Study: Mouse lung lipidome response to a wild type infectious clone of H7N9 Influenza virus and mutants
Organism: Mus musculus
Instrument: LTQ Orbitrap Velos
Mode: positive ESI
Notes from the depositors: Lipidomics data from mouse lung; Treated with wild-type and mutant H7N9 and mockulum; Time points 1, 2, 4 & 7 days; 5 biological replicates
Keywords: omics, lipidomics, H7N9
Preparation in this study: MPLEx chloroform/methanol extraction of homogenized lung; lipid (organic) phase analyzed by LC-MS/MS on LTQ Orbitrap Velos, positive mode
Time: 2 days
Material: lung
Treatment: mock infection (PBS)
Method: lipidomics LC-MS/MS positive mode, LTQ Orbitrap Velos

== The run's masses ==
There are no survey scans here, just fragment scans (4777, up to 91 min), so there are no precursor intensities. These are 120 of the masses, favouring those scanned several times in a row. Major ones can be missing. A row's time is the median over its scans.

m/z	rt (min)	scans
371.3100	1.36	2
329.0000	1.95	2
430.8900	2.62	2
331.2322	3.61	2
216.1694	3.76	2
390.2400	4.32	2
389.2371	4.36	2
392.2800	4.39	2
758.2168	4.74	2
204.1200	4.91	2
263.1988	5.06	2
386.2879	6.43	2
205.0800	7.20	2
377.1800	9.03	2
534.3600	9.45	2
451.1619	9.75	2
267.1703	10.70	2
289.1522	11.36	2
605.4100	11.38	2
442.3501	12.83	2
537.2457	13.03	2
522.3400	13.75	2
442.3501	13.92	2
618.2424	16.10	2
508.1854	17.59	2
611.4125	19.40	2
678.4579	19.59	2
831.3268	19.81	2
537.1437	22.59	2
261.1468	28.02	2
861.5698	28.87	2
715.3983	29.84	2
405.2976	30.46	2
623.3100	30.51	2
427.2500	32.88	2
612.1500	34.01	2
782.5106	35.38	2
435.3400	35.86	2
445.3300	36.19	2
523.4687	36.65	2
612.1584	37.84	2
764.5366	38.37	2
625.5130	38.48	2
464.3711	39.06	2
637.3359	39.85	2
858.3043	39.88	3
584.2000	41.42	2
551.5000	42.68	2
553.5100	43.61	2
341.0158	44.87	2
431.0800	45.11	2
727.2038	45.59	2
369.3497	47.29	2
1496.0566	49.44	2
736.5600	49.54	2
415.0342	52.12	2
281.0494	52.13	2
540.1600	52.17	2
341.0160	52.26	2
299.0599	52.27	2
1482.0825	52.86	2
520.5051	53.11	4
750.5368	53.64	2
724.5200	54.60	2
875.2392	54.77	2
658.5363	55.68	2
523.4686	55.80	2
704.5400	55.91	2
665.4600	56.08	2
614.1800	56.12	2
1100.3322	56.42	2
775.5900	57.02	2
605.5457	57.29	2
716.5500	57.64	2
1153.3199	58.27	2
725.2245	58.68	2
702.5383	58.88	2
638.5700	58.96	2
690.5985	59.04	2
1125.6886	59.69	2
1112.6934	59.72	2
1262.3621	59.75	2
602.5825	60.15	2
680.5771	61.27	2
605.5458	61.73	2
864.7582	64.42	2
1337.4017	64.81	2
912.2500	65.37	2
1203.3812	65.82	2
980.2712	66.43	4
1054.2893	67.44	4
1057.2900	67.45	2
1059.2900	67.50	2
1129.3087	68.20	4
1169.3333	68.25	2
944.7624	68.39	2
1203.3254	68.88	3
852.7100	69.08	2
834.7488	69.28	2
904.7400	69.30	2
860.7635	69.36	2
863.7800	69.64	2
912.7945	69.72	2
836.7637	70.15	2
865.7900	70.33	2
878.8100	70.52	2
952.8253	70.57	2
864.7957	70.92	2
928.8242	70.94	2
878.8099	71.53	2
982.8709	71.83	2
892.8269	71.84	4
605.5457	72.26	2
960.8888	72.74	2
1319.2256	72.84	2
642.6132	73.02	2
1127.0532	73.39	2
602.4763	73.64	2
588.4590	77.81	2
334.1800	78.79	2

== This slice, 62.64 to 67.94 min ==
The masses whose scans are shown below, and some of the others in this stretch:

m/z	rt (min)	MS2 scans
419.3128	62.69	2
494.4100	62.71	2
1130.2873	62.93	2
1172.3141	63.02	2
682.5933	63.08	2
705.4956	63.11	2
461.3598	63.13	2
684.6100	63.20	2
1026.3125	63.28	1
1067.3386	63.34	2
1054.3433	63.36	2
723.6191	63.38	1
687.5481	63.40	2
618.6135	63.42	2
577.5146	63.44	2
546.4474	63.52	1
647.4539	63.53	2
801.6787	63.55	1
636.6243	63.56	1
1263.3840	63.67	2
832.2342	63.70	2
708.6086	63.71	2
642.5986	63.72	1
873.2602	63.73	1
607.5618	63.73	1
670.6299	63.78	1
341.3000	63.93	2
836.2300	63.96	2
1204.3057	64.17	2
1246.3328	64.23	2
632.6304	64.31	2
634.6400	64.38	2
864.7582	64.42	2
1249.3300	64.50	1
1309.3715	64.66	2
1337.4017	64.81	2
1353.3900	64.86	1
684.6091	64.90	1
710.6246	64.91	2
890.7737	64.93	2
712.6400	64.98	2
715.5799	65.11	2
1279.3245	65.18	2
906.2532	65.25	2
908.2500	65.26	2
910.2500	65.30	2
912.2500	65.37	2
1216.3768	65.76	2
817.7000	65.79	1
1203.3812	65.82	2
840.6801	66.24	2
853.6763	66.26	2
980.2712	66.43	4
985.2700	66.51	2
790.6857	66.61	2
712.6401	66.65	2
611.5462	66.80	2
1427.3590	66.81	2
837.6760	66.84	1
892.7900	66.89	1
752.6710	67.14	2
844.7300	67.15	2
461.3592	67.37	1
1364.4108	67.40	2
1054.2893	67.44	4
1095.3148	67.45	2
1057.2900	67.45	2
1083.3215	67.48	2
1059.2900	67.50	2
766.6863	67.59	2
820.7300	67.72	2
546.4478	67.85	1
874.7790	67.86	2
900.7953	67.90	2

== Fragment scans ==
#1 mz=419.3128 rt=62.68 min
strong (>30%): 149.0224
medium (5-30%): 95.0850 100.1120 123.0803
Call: Likely formula C26H42O4 ([M+H]+, ion C26H43O4+). Likely class: Benzene and substituted derivatives.
Peak assignments:
95.0850: C7H11+
123.0803: C8H11O+
149.0224: C8H5O3+
Possible structures for C26H42O4 [M+H]+ (probability):
Diisononyl phthalate, CC(C)CCCCCCOC(=O)c1ccccc1C(=O)OCCCCCCC(C)C (9%)
Octyl decyl phthalate, CCCCCCCCCCOC(=O)c1ccccc1C(=O)OCCCCCCCC (6%)
Dinonyl phthalate, CCCCCCCCCOC(=O)c1ccccc1C(=O)OCCCCCCCCC (4%)
Di(2-nonyl) phthalate, CCCCCCCC(C)OC(=O)c1ccccc1C(=O)OC(C)CCCCCCC (4%)
other (77%)

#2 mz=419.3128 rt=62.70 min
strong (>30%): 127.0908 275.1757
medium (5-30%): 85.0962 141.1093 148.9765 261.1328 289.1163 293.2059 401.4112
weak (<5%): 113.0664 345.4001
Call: Best ion formula, uncertain: C26H43O4+. A better scan would help confirm this. Some main peaks are unassigned, so the spectrum may be mixed.

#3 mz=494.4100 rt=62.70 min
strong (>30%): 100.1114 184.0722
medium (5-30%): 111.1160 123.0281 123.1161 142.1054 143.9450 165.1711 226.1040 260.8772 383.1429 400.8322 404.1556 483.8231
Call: Fragments with one fitting formula: 123.1161 C9H15+, 111.1160 C8H15+, 100.1114 C6H14N+.

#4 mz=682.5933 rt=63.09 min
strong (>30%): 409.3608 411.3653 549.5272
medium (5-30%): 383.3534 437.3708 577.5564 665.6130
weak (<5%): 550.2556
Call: Ion formula C41H80NO6+; adduct and structure open. A better scan would help confirm this.

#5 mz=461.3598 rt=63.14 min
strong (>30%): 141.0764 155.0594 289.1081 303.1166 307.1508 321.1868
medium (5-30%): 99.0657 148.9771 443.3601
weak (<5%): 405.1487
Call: Ion formula C29H49O4+; adduct and structure open. A better scan would help confirm this. Some main peaks are unassigned, so the spectrum may be mixed.

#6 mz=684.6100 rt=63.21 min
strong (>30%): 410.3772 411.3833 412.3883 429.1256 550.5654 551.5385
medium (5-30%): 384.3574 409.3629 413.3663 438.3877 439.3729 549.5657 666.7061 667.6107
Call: Best ion formula, uncertain: C41H82NO6+.

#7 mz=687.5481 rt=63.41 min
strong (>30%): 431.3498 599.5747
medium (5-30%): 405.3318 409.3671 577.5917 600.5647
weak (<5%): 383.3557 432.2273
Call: Likely formula C41H76O6 ([M+Na]+, ion C41H76NaO6+). Likely class: Glycerolipids. A better scan would help confirm this.
Peak assignments:
405.3318: C24H46NaO3+
409.3671: C26H49O3+
431.3498: C28H47O3+

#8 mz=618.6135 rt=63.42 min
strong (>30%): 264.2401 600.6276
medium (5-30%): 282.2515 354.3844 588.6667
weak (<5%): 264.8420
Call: Ion formula C41H80NO2+; adduct and structure open. A better scan would help confirm this. Some main peaks are unassigned, so the spectrum may be mixed.

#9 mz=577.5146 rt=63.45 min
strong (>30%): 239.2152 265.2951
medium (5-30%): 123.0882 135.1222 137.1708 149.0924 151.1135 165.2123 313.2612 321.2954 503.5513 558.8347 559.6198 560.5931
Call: Ion formula C37H69O4+; adduct and structure open. A better scan would help confirm this.

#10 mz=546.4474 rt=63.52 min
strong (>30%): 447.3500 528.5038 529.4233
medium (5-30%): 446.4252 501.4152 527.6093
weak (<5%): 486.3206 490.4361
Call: Best ion formula, uncertain: C34H60NO4+.

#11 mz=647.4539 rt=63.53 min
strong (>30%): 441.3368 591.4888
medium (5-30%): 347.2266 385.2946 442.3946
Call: Ion formula C42H64O3P+; adduct and structure open. A better scan would help confirm this.

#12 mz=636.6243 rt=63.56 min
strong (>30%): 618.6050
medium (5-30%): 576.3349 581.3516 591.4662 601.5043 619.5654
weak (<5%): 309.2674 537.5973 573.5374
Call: Best ion formula, uncertain: C41H82NO3+.

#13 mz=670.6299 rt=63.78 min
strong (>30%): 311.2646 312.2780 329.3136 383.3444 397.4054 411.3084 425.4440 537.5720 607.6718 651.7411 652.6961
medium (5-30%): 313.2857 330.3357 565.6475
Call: Best ion formula, uncertain: C41H84NO5+.

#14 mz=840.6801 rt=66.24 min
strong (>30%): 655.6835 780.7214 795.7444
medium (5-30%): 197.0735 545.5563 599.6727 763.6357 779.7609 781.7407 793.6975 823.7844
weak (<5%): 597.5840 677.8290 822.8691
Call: Best ion formula, uncertain: C49H95NO7P+. A better scan would help confirm this. Some main peaks are unassigned, so the spectrum may be mixed.

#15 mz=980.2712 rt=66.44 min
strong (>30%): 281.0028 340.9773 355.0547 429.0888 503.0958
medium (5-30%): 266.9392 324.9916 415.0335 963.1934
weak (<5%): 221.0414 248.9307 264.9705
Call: Reads as siloxane background ion. A better scan would help confirm this.

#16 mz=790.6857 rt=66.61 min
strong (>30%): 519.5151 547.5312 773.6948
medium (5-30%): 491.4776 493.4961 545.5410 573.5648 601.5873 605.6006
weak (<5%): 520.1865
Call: Ion formula C49H92NO6+; adduct and structure open. A better scan would help confirm this.

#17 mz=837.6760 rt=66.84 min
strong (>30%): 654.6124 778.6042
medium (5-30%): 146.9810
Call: Probably SM 42:1;O2, C47H95N2O6P, as [M+Na]+.
Peak assignments:
146.9810: C2H5NaO4P+
778.6042: C44H86NNaO6P+ (loss of C3H9N)

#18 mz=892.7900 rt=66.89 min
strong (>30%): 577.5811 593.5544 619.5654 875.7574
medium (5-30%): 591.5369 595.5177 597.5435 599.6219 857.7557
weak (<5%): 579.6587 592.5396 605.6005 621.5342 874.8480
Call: Ion formula C55H106NO7+; adduct and structure open. A better scan would help confirm this.

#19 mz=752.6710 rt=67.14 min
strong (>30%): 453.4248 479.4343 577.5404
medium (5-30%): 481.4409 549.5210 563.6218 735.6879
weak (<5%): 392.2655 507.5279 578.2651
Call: Ion formula C46H90NO6+; adduct and structure open. A better scan would help confirm this.

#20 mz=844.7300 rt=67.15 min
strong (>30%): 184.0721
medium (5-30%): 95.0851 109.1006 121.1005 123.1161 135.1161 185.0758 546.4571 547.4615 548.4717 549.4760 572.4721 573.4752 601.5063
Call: Fragments with one fitting formula: 135.1161 C10H15+, 123.1161 C9H15+, 121.1005 C9H13+, 109.1006 C8H13+, 95.0851 C7H11+.

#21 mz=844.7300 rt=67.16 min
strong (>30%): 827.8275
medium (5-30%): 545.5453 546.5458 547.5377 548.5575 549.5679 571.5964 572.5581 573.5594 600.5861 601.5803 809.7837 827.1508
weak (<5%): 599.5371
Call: Ion formula C53H98NO6+; adduct and structure open. A better scan would help confirm this. Some main peaks are unassigned, so the spectrum may be mixed.

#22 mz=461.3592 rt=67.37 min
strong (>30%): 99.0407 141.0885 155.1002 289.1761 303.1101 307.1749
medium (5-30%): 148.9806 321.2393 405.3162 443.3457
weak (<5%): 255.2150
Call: Best ion formula, uncertain: C29H49O4+. Some main peaks are unassigned, so the spectrum may be mixed.

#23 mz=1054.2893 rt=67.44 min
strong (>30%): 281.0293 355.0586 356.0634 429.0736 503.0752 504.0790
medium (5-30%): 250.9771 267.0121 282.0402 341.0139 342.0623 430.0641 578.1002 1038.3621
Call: Reads as siloxane background ion. A better scan would help confirm this.

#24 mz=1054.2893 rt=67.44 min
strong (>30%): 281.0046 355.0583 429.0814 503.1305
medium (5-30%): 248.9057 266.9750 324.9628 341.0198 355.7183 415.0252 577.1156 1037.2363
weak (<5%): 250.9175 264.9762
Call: Reads as siloxane background ion. A better scan would help confirm this.

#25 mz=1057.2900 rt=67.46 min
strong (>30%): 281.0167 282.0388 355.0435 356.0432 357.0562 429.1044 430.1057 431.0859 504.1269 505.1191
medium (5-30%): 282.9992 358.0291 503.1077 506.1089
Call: Reads as siloxane background ion. A better scan would help confirm this.

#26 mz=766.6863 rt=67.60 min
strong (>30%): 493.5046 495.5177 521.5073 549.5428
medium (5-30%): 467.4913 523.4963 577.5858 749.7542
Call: Best ion formula, uncertain: C47H92NO6+.

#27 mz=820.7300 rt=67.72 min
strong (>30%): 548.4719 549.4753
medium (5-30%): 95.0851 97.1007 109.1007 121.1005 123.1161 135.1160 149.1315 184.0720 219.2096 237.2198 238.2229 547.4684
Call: Best ion formula, uncertain: C51H98NO6+. A better scan would help confirm this.

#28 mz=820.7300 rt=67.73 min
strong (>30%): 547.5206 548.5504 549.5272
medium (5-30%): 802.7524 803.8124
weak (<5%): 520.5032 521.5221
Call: Best ion formula, uncertain: C51H98NO6+. A better scan would help confirm this.

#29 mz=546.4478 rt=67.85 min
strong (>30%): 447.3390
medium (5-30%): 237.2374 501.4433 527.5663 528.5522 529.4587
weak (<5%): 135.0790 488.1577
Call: Best ion formula, uncertain: C34H60NO4+. Some main peaks are unassigned, so the spectrum may be mixed.

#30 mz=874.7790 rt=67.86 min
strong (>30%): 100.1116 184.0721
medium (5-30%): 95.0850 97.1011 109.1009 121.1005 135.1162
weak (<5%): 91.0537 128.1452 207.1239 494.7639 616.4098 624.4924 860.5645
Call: Fragments with one fitting formula: 135.1162 C10H15+, 121.1005 C9H13+, 109.1009 C8H13+, 100.1116 C6H14N+, 97.1011 C7H13+, 95.0850 C7H11+.

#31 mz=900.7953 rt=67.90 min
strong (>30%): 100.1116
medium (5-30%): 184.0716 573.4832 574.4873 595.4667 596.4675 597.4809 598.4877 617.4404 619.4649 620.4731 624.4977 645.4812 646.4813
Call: Best ion formula, uncertain: C57H106NO6+.
Peak assignments:
573.4832: C37H65O4+

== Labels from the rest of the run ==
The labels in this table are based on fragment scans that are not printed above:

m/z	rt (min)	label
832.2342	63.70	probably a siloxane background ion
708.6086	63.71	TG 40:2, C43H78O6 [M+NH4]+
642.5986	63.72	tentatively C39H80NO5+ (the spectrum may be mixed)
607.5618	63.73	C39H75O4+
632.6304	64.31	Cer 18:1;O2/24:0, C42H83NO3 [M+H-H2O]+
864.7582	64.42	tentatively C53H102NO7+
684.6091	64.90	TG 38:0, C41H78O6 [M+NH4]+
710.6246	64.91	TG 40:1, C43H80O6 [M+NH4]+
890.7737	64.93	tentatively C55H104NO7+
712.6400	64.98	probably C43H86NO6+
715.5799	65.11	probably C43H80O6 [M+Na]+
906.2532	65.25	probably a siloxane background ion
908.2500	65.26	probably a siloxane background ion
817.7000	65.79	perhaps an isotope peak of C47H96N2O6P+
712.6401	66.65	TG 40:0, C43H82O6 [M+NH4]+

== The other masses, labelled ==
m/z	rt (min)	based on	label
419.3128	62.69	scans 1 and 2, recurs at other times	probably C26H42O4 [M+H]+ (perhaps background, or a peak's tail)
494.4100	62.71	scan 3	unknown
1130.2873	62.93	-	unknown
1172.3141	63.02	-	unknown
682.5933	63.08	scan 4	probably C41H80NO6+
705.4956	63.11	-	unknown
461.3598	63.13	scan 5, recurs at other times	probably C29H49O4+ (the spectrum may be mixed) (perhaps background, or a peak's tail)
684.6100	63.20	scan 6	tentatively C41H82NO6+
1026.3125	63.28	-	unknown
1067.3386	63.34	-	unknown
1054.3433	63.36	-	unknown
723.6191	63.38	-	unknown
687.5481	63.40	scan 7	probably C41H76O6 [M+Na]+
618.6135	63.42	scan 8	probably C41H80NO2+ (the spectrum may be mixed)
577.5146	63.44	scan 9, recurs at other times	probably C37H69O4+ (perhaps background, or a peak's tail)
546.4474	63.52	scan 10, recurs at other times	tentatively C34H60NO4+ (perhaps background, or a peak's tail)
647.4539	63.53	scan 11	probably C42H64O3P+
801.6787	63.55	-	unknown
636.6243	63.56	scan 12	tentatively C41H82NO3+
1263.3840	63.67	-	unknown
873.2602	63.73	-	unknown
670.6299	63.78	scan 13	tentatively C41H84NO5+
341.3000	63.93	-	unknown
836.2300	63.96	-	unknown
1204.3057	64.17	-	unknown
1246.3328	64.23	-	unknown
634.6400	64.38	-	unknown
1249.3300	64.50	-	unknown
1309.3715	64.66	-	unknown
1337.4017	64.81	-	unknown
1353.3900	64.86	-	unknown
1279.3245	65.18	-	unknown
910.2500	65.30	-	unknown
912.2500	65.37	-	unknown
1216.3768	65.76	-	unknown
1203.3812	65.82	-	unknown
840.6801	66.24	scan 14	tentatively C49H95NO7P+ (the spectrum may be mixed)
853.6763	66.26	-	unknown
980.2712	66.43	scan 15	probably a siloxane background ion
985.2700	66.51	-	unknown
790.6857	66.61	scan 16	probably C49H92NO6+
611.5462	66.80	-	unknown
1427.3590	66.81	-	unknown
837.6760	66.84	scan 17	likely SM 42:1;O2, C47H95N2O6P [M+Na]+
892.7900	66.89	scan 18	probably C55H106NO7+
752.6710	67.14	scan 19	probably C46H90NO6+
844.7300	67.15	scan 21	probably C53H98NO6+ (the spectrum may be mixed)
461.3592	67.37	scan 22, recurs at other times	tentatively C29H49O4+ (the spectrum may be mixed) (perhaps background, or a peak's tail)
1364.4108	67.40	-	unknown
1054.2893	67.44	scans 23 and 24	probably a siloxane background ion
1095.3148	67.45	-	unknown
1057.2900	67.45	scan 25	probably a siloxane background ion
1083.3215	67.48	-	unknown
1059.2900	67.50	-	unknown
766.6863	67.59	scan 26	tentatively C47H92NO6+
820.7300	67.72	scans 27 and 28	tentatively C51H98NO6+
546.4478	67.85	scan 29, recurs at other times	tentatively C34H60NO4+ (the spectrum may be mixed) (perhaps background, or a peak's tail)
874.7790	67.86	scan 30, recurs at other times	unknown (perhaps background, or a peak's tail)
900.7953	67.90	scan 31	tentatively C57H106NO6+